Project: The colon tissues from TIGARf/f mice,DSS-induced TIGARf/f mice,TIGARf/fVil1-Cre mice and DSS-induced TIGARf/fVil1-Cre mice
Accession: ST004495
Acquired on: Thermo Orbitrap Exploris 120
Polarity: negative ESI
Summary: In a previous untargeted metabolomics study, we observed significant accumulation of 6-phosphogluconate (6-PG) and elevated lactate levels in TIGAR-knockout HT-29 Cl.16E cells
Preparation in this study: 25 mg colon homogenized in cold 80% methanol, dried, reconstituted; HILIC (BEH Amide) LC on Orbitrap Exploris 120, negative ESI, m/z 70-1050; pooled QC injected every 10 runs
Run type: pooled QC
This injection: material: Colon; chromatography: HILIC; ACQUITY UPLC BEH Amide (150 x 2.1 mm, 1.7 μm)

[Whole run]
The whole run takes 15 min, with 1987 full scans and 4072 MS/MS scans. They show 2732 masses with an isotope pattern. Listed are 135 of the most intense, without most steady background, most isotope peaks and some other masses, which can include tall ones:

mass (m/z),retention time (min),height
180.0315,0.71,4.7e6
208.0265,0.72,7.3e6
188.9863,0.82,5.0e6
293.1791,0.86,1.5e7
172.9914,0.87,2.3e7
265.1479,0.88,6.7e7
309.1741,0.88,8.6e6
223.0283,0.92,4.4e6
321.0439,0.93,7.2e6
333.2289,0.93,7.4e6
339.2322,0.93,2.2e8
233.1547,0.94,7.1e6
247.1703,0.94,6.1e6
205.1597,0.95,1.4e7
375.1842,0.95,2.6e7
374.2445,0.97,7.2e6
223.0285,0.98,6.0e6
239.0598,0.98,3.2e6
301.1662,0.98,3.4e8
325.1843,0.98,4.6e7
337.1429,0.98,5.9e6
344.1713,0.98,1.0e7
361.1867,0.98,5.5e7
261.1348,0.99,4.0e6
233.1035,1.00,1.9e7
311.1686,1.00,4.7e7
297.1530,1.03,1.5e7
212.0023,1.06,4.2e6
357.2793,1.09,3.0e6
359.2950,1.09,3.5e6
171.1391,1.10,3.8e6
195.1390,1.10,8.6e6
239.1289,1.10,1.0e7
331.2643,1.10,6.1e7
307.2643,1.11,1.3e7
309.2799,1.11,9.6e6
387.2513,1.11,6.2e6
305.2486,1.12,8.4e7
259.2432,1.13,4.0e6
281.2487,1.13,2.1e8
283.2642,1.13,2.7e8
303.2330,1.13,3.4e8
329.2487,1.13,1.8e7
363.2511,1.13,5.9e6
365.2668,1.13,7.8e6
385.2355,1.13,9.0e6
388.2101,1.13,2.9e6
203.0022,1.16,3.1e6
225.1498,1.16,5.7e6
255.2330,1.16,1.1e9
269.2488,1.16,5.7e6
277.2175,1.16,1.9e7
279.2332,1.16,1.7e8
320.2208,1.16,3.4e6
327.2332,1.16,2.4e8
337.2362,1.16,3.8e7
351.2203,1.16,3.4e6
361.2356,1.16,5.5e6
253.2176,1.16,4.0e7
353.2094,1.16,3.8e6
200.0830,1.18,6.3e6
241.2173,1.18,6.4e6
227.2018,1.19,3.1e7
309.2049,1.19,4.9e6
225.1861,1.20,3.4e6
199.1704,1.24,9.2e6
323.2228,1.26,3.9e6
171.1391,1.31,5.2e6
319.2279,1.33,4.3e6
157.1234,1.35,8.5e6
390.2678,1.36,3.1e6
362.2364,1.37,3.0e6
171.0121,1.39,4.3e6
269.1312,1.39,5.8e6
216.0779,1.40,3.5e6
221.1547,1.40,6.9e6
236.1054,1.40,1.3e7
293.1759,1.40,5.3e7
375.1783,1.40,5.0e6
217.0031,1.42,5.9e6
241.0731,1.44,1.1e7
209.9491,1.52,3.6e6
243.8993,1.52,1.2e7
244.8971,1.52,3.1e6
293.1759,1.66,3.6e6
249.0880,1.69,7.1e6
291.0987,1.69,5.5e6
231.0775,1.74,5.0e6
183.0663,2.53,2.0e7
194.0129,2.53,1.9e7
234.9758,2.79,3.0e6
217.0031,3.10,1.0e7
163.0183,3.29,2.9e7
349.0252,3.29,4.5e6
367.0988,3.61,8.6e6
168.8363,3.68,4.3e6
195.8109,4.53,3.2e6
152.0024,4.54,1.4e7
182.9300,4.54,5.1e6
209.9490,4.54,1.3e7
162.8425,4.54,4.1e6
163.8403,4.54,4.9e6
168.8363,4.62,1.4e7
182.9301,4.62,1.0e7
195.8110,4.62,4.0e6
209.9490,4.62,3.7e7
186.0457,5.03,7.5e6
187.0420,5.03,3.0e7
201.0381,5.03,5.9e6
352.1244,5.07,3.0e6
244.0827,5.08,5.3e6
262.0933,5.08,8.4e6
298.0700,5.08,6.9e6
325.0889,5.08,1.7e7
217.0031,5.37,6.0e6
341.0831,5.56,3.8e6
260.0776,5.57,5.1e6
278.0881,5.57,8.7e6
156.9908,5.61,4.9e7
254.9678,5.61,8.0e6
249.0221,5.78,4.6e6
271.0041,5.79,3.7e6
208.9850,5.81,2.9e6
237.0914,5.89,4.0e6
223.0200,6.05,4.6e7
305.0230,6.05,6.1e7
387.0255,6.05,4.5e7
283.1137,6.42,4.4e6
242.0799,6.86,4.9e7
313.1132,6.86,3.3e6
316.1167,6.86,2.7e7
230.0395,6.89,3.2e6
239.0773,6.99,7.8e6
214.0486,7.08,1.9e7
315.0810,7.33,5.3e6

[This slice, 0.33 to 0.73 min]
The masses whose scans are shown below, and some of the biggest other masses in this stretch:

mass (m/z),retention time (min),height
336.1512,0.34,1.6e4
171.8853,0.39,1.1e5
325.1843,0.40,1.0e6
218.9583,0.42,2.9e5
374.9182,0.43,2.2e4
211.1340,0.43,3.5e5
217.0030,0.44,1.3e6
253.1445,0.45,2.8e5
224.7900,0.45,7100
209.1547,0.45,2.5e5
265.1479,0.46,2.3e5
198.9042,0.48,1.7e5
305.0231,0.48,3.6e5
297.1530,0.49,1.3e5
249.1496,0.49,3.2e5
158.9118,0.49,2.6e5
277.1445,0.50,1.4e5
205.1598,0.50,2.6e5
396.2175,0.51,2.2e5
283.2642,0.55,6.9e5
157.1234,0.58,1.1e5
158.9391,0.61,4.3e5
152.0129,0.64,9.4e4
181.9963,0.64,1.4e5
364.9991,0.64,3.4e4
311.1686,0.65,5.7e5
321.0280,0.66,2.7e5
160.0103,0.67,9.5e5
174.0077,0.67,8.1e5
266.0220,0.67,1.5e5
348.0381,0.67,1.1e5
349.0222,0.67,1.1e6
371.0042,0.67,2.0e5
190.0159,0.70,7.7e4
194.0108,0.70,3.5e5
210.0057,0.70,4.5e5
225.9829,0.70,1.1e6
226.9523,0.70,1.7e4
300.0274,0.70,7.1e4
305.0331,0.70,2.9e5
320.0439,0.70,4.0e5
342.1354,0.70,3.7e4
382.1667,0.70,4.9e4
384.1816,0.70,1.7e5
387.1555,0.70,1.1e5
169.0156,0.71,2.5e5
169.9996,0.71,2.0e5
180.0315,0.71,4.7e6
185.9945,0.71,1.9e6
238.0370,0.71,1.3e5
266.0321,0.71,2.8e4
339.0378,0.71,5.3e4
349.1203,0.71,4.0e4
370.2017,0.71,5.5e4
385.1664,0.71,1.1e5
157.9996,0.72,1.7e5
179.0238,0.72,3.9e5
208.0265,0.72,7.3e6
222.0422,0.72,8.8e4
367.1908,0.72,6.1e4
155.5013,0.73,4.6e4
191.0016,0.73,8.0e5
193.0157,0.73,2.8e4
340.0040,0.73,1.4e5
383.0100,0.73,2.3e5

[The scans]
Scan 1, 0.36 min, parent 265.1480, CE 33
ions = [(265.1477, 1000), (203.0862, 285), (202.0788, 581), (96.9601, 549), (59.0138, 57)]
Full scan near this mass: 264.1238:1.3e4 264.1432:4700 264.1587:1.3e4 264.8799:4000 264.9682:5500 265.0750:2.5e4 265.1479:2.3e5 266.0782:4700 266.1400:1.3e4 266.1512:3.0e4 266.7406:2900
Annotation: Ion formula C12H25O4S-; adduct and structure open.

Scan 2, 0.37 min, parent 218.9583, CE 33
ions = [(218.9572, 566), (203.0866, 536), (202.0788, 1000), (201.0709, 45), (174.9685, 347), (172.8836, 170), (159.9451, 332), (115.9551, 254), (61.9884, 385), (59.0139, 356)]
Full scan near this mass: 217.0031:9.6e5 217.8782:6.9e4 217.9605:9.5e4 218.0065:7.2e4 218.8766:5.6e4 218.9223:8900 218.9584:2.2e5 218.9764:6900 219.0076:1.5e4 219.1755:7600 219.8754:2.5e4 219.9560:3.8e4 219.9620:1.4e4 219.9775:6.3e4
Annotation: Precursor loses CO2 to 174.9685.

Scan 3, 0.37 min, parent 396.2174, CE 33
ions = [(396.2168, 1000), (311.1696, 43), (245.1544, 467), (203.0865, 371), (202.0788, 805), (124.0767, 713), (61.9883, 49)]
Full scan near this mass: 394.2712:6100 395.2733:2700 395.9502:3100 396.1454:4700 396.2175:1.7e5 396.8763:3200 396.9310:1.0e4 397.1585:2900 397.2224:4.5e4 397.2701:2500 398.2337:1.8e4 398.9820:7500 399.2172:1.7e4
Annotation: Low-mass fragments fit 124.0767 C7H10NO-. Tentative formulas, best first: C24H30NO4-, score 0.41.

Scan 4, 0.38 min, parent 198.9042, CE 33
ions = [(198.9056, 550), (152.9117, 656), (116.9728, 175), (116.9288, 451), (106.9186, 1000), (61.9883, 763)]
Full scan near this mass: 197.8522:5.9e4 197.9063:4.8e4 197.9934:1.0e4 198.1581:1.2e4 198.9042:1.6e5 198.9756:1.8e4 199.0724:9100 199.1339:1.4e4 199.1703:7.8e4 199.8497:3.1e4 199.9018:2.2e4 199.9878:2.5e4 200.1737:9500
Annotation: Likely inorganic or metal-containing ion.

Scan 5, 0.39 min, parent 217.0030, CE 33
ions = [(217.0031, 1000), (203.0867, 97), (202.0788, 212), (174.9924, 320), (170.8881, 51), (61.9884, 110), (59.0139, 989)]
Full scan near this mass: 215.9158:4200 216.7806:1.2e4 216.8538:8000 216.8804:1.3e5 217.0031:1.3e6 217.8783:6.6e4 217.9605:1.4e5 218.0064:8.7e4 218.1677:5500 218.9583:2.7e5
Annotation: Precursor loses C2H2O to 174.9924. Low-mass fragments fit 59.0139 C2H3O2-.

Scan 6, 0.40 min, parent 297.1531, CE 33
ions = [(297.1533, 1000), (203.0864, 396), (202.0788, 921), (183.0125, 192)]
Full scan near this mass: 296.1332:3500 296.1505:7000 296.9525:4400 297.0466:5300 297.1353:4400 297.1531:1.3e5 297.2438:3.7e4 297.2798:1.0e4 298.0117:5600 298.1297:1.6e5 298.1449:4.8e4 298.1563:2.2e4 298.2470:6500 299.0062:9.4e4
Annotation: C16H25O3S-; most likely C16H26O3S as [M-H]-. No structure assigned.

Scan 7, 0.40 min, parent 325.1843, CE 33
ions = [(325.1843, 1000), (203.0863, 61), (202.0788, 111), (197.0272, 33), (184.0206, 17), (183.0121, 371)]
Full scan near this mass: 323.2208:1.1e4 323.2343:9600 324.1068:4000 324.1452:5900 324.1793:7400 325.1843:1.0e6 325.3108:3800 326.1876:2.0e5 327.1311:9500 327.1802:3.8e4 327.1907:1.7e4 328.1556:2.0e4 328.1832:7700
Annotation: [M-H]- of C18H30O3S; a weak lead is 4-dodecan-6-ylbenzenesulfonic acid, CCCCCCC(CCCCC)c1ccc(S(=O)(=O)O)cc1 or something close to it. Likely class: Benzene and substituted derivatives.
Fragment ions: m/z 183.0121 C8H7O3S-; m/z 197.0272 C9H9O3S-; m/z 325.1843 C18H29O3S- precursor

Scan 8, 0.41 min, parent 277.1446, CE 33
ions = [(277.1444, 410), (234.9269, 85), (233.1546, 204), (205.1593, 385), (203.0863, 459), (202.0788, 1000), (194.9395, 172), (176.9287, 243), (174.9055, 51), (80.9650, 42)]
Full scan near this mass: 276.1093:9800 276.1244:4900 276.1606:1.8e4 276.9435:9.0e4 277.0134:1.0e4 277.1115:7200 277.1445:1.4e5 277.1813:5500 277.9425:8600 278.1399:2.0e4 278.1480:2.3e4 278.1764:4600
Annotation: Ion formula C16H21O4-; adduct and structure open.

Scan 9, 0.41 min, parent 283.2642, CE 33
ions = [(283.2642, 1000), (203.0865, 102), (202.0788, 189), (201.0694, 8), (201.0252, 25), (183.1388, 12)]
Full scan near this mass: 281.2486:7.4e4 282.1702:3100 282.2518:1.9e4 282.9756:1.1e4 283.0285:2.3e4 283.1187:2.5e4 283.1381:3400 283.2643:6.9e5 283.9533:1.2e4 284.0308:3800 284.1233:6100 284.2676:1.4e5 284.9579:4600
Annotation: Ion formula C18H35O2-; adduct and structure open.

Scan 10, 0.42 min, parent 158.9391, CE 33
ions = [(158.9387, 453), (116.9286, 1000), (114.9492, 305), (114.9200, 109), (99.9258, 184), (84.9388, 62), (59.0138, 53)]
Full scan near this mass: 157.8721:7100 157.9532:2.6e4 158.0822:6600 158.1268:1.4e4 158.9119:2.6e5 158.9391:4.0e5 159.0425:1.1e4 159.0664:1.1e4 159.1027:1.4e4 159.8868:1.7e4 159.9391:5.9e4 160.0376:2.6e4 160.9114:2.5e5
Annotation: Likely inorganic or metal-containing ion.

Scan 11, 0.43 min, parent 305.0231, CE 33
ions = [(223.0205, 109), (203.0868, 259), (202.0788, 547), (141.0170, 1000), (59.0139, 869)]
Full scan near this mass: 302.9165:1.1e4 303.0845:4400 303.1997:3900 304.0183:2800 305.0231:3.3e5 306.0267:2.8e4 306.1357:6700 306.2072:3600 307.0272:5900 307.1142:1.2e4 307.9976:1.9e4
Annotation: Probably not a sample metabolite as such: salt cluster ion, C8H12O8Na3-.

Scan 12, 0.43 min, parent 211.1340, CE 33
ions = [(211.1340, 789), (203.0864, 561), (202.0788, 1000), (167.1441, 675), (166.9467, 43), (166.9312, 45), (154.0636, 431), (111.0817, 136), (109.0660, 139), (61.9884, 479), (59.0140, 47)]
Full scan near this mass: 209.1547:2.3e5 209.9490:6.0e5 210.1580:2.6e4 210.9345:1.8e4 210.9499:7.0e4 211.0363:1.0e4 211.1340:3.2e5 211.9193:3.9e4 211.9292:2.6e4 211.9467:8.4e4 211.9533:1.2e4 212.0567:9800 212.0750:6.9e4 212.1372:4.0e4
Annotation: Ion formula C12H19O3-; adduct and structure open.

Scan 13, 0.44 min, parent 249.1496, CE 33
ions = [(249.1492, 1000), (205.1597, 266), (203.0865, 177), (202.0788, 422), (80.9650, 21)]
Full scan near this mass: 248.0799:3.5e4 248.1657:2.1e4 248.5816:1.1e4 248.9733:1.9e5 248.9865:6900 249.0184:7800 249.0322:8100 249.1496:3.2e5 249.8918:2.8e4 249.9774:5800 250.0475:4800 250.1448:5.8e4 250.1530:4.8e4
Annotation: C15H21O3-; most likely C15H22O3 as [M-H]-. No structure assigned.

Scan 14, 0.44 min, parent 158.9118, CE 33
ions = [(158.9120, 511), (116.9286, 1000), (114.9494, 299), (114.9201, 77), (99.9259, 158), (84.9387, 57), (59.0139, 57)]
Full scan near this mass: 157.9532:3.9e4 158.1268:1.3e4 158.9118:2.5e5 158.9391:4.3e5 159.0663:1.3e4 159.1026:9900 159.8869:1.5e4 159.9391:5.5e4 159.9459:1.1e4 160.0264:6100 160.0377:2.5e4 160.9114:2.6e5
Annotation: Likely inorganic or metal-containing ion. The spectrum may be mixed.

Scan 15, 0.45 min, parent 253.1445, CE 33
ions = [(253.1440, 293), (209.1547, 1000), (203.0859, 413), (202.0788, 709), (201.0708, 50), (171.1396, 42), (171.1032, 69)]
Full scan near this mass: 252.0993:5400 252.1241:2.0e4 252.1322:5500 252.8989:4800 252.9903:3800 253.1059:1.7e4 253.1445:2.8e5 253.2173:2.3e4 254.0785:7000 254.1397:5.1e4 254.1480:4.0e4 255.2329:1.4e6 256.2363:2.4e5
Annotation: [M-H]- of C14H22O4; a weak lead is C=C1C(=O)OC(CCCCCCCC)C1C(=O)O or something close to it.

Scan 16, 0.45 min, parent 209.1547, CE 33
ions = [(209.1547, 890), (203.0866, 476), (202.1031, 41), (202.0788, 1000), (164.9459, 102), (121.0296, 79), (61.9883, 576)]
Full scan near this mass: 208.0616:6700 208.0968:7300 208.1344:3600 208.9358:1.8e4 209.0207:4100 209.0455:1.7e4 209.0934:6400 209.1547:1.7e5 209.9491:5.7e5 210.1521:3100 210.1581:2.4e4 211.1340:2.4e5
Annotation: Ion formula C13H21O2-; adduct and structure open. Possibly formed in the source. Much of the strong signal is not assigned to this ion.

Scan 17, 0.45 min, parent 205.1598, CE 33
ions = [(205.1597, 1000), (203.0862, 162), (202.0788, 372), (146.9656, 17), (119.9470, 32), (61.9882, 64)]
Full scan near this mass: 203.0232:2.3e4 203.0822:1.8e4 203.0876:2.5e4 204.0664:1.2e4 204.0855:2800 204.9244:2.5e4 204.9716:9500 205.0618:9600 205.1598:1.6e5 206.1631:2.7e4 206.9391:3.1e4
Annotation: Ion formula C14H21O-; adduct and structure open. Possibly formed in the source.

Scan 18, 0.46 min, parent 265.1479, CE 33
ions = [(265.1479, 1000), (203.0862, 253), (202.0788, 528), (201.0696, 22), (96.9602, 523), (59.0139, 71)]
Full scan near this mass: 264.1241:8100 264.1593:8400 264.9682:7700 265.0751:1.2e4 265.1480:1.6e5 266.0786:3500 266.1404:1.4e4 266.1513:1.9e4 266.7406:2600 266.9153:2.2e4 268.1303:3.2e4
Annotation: Ion formula C12H25O4S-; adduct and structure open.

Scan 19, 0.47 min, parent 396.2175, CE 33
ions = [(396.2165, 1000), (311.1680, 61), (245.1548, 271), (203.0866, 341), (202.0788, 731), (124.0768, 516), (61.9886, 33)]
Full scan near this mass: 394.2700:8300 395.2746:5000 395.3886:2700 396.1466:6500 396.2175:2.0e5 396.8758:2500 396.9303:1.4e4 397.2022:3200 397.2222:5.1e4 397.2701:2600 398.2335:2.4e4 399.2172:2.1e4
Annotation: Tentative formulas, best first: C24H30NO4-, score 0.78. Top candidate: [M-H]- of C24H31NO4. Assuming C24H30NO4-: fragment formulas: 245.1548 C16H21O2-, 124.0768 C7H10NO-.

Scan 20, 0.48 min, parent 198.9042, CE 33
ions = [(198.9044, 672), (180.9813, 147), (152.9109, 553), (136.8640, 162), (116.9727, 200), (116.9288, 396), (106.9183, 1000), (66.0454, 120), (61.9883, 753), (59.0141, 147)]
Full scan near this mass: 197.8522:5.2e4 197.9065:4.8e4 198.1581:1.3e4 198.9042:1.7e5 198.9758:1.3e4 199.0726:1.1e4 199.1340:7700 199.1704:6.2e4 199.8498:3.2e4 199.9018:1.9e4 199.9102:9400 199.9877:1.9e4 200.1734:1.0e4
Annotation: Likely inorganic or metal-containing ion.

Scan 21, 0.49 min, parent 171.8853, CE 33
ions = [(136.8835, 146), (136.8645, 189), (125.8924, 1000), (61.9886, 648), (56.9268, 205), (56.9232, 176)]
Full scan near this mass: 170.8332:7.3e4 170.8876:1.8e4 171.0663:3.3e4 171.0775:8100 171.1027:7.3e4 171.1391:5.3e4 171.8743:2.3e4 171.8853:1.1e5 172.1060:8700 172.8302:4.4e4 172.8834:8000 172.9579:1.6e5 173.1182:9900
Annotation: Likely inorganic or metal-containing ion.

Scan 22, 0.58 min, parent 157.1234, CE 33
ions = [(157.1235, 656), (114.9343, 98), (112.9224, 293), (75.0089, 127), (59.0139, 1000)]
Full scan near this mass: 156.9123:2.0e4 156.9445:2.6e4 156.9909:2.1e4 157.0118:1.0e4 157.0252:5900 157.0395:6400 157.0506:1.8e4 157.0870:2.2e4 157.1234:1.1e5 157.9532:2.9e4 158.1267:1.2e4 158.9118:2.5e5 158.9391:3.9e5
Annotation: C9H17O2-; most likely C9H18O2 as [M-H]-. No structure assigned.
Candidates for C9H18O2 [M-H]-, with the chance of each: 0.07 Heptyl acetate, CCCCCCCOC(C)=O; 0.07 3,5,5-trimethyl-hexanoic acid, CC(CC(=O)O)CC(C)(C)C; 0.86 something else
Fragment ions: m/z 59.0139 C2H3O2-; m/z 157.1235 C9H17O2- precursor

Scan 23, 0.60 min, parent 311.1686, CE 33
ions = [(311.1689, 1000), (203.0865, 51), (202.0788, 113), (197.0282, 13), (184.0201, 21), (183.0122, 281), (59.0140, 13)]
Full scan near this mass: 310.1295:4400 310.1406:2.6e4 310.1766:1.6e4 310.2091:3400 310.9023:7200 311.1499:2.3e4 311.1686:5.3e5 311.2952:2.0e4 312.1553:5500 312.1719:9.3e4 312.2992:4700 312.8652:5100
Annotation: C17H27O3S-; most likely C17H28O3S as [M-H]-. No structure assigned. Likely class: Benzene and substituted derivatives.
Candidates for C17H28O3S [M-H]-, with the chance of each: 0.06 4-undecan-3-ylbenzenesulfonic acid, CCCCCCCCC(CC)c1ccc(S(=O)(=O)O)cc1; 0.06 C11-LAS, CCCCCCC(CCCC)c1ccc(S(=O)(=O)O)cc1; 0.05 4-undecan-2-ylbenzenesulfonic acid, CCCCCCCCCC(C)c1ccc(S(=O)(=O)O)cc1; 0.04 4-undecan-6-ylbenzenesulfonic acid, CCCCCC(CCCCC)c1ccc(S(=O)(=O)O)cc1; 0.03 4-undecan-4-ylbenzenesulfonic acid, CCCCCCCC(CCC)c1ccc(S(=O)(=O)O)cc1 (in silico); 0.76 something else
Fragment ions: m/z 59.0140 C2H3O2-; m/z 183.0122 C8H7O3S-; m/z 197.0282 C9H9O3S-; m/z 311.1689 C17H27O3S- precursor

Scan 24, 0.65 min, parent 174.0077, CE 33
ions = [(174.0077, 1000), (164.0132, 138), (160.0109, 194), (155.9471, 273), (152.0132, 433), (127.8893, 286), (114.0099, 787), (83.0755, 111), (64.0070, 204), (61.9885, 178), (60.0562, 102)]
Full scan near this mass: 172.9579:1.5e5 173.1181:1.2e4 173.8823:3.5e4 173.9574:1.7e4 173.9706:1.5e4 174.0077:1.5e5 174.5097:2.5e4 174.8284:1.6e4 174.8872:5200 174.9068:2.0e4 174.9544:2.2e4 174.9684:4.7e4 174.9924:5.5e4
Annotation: Likely multiply charged ion. This ion alone may not settle the call.

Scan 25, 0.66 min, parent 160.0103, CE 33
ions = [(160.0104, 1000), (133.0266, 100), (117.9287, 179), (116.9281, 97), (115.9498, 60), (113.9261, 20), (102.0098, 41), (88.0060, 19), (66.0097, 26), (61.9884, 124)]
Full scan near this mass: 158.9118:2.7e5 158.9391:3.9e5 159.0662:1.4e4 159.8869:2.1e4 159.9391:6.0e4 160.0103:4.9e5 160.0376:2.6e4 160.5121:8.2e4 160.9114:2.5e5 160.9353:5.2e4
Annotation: Likely multiply charged ion. This ion alone may not settle the call.

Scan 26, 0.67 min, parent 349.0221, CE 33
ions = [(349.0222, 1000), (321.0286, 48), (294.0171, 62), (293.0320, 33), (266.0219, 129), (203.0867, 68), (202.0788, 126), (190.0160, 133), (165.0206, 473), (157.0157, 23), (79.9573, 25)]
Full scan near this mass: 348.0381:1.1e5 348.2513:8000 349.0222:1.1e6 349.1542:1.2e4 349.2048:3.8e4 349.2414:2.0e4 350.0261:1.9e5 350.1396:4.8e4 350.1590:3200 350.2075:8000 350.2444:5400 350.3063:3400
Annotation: Unknown.

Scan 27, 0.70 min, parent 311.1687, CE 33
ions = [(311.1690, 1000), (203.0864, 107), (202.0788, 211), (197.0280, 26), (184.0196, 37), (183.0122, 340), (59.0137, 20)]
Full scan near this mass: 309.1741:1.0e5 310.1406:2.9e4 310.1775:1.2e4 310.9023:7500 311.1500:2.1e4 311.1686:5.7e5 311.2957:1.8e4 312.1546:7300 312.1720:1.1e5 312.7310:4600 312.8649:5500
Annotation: C17H27O3S-; most likely C17H28O3S as [M-H]-. No structure assigned. Likely class: Benzene and substituted derivatives.
Candidates for C17H28O3S [M-H]-, with the chance of each: 0.06 4-undecan-3-ylbenzenesulfonic acid, CCCCCCCCC(CC)c1ccc(S(=O)(=O)O)cc1; 0.06 C11-LAS, CCCCCCC(CCCC)c1ccc(S(=O)(=O)O)cc1; 0.05 4-undecan-2-ylbenzenesulfonic acid, CCCCCCCCCC(C)c1ccc(S(=O)(=O)O)cc1; 0.04 4-undecan-6-ylbenzenesulfonic acid, CCCCCC(CCCCC)c1ccc(S(=O)(=O)O)cc1; 0.03 4-undecan-4-ylbenzenesulfonic acid, CCCCCCCC(CCC)c1ccc(S(=O)(=O)O)cc1 (in silico); 0.76 something else
Fragment ions: m/z 59.0137 C2H3O2-; m/z 183.0122 C8H7O3S-; m/z 184.0196 C8H8O3S-•; m/z 197.0280 C9H9O3S-; m/z 311.1690 C17H27O3S- precursor

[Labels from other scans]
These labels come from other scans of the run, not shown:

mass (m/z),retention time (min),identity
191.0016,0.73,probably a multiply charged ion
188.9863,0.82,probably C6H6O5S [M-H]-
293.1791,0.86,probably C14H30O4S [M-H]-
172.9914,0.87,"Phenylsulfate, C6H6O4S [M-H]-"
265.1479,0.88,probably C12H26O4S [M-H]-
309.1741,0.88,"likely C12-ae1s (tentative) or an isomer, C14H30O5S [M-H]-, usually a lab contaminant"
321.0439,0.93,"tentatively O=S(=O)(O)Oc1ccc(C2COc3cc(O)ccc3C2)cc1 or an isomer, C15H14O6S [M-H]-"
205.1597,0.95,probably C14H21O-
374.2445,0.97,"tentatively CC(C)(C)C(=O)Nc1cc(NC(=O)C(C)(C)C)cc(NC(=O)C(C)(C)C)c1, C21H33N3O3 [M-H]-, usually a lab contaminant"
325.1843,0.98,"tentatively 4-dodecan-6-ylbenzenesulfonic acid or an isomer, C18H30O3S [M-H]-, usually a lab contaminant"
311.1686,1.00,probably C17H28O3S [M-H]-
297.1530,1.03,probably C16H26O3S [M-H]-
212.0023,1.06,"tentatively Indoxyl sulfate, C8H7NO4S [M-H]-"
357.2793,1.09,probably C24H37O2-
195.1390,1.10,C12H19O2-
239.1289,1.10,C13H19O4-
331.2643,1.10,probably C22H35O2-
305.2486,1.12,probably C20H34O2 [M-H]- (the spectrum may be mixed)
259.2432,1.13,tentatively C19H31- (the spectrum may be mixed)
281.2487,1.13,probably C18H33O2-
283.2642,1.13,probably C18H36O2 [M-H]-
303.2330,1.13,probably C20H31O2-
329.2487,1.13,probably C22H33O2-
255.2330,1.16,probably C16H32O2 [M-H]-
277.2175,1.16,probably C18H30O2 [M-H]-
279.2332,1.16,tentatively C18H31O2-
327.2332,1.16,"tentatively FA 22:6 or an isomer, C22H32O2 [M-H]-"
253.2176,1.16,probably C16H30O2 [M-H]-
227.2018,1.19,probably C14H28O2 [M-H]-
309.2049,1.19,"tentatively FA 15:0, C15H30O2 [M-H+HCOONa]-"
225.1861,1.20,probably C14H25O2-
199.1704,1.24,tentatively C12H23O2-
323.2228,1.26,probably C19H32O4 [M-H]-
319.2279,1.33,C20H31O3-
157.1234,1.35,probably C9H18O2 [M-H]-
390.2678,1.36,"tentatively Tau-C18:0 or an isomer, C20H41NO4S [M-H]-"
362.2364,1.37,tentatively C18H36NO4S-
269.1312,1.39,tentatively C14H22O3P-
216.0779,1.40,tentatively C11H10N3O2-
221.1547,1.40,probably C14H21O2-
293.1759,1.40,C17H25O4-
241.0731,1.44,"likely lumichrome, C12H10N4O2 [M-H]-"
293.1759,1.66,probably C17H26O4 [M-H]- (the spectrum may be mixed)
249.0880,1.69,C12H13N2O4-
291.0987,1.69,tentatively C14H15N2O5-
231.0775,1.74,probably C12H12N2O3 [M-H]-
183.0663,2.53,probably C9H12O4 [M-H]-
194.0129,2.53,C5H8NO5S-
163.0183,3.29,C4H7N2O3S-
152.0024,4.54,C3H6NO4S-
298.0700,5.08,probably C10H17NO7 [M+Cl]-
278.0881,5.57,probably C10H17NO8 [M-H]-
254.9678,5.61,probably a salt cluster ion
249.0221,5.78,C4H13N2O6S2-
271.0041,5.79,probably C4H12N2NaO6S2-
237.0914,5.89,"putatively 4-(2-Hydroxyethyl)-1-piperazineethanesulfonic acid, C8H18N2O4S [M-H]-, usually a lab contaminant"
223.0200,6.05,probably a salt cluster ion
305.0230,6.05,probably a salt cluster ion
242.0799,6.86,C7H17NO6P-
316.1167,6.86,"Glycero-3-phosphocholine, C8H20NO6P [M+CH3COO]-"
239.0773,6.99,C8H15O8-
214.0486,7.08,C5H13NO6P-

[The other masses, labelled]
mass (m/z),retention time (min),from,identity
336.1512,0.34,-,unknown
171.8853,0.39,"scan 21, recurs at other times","probably an inorganic or metal-containing ion (perhaps background, or a peak's tail)"
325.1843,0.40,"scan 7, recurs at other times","tentatively 4-dodecan-6-ylbenzenesulfonic acid or an isomer, C18H30O3S [M-H]-, usually a lab contaminant (perhaps background, or a peak's tail)"
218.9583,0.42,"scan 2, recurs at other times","unknown (perhaps background, or a peak's tail)"
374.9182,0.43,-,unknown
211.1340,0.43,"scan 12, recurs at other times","probably C12H19O3- (perhaps background, or a peak's tail)"
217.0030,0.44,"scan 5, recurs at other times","unknown (perhaps background, or a peak's tail)"
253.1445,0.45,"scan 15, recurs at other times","tentatively C=C1C(=O)OC(CCCCCCCC)C1C(=O)O or an isomer, C14H22O4 [M-H]- (perhaps background, or a peak's tail)"
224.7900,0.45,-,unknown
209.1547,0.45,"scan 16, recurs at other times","probably C13H21O2- (the spectrum may be mixed) (perhaps background, or a peak's tail)"
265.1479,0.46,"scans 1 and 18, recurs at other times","probably C12H25O4S- (perhaps background, or a peak's tail)"
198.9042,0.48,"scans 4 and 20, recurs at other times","probably an inorganic or metal-containing ion (perhaps background, or a peak's tail)"
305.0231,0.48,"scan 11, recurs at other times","probably a salt cluster ion (perhaps background, or a peak's tail)"
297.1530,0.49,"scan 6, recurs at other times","probably C16H26O3S [M-H]- (perhaps background, or a peak's tail)"
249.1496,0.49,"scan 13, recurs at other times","probably C15H22O3 [M-H]- (perhaps background, or a peak's tail)"
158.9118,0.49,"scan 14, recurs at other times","probably an inorganic or metal-containing ion (perhaps background, or a peak's tail)"
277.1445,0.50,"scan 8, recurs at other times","probably C16H21O4- (perhaps background, or a peak's tail)"
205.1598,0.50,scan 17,probably C14H21O-
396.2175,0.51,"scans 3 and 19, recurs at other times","unknown (perhaps background, or a peak's tail)"
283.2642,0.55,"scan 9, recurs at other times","probably C18H35O2- (perhaps background, or a peak's tail)"
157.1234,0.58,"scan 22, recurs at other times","probably C9H18O2 [M-H]- (perhaps background, or a peak's tail)"
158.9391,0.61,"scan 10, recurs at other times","probably an inorganic or metal-containing ion (perhaps background, or a peak's tail)"
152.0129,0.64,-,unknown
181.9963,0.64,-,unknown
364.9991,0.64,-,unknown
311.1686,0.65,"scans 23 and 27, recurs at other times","probably C17H28O3S [M-H]- (perhaps background, or a peak's tail)"
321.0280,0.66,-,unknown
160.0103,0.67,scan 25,probably a multiply charged ion
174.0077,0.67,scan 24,probably a multiply charged ion
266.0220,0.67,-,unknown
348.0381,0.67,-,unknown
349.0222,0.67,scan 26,unknown
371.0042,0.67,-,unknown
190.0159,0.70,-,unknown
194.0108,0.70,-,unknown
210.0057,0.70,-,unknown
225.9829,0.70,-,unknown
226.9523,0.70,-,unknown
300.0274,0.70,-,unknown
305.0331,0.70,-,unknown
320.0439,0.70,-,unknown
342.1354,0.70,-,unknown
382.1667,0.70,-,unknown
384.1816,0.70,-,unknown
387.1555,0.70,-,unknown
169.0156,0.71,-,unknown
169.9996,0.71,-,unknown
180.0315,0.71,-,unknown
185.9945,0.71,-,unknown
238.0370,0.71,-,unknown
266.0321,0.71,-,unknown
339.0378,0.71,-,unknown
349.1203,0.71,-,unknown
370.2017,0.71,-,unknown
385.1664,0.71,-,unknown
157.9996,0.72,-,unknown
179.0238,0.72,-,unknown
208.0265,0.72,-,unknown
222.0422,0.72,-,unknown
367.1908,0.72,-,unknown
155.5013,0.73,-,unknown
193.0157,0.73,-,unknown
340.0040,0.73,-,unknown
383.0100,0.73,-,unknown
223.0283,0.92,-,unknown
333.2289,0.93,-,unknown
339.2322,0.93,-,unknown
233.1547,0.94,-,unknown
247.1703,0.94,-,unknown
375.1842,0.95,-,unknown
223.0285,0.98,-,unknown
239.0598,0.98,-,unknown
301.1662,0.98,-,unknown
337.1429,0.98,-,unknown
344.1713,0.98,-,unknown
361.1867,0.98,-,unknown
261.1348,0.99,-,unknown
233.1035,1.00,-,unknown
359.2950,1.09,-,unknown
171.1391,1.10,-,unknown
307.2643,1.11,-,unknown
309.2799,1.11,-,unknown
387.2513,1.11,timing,probably [M-H+CH3COONa]- of the molecule that gives 305.2486 (C20H34O2)
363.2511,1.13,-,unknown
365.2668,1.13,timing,probably [M-H+CH3COONa]- of the molecule that gives 283.2642 (C18H36O2)
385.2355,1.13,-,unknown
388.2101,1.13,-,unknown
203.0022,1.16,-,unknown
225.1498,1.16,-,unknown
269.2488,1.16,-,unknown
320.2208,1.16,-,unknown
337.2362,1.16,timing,probably [M-H+CH3COONa]- of the molecule that gives 255.2330 (C16H32O2)
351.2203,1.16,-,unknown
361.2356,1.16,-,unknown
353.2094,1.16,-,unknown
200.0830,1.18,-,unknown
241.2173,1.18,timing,probably [M-H]- of the molecule that gives 309.2049 (tentatively FA 15:0)
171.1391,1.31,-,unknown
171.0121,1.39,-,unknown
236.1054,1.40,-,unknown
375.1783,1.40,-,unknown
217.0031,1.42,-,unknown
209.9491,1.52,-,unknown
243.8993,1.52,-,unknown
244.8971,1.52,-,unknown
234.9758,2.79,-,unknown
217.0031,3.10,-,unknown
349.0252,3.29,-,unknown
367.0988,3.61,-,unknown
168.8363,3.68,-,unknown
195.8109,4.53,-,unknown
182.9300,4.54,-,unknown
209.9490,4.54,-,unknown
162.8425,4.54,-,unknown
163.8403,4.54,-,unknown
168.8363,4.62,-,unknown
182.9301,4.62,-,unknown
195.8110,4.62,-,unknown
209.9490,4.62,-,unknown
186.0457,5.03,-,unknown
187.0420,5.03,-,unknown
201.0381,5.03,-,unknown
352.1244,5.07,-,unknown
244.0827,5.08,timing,probably [M-H-H2O]- of the molecule that gives 298.0700 (C10H17NO7)
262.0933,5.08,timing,probably [M-H]- of the molecule that gives 298.0700 (C10H17NO7)
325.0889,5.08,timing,probably [M+NO3]- of the molecule that gives 298.0700 (C10H17NO7)
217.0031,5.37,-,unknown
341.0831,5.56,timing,probably [M+NO3]- of the molecule that gives 278.0881 (C10H17NO8)
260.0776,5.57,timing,probably [M-H-H2O]- of the molecule that gives 278.0881 (C10H17NO8)
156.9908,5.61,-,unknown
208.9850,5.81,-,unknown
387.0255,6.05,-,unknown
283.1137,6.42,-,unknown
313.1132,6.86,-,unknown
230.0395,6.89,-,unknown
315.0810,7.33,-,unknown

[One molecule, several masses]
- At 1.12 min, 2 masses probably come from one molecule, C20H34O2: 305.2486 [M-H]- and 387.2513 [M-H+CH3COONa]-.
- At 1.13 min, 2 masses probably come from one molecule, C18H36O2: 283.2642 [M-H]- and 365.2668 [M-H+CH3COONa]-.
- At 1.16 min, 2 masses probably come from one molecule, C16H32O2: 255.2330 [M-H]- and 337.2362 [M-H+CH3COONa]-.
- At 1.19 min, 2 masses probably come from one molecule, tentatively FA 15:0 (C15H30O2): 309.2049 [M-H+HCOONa]- and 241.2173 [M-H]-.
- At 5.08 min, 4 masses probably come from one molecule, C10H17NO7: 298.0700 [M+Cl]-, 262.0933 [M-H]-, 325.0889 [M+NO3]- and 244.0827 [M-H-H2O]-.
- At 5.57 min, 3 masses probably come from one molecule, C10H17NO8: 278.0881 [M-H]-, 341.0831 [M+NO3]- and 260.0776 [M-H-H2O]-.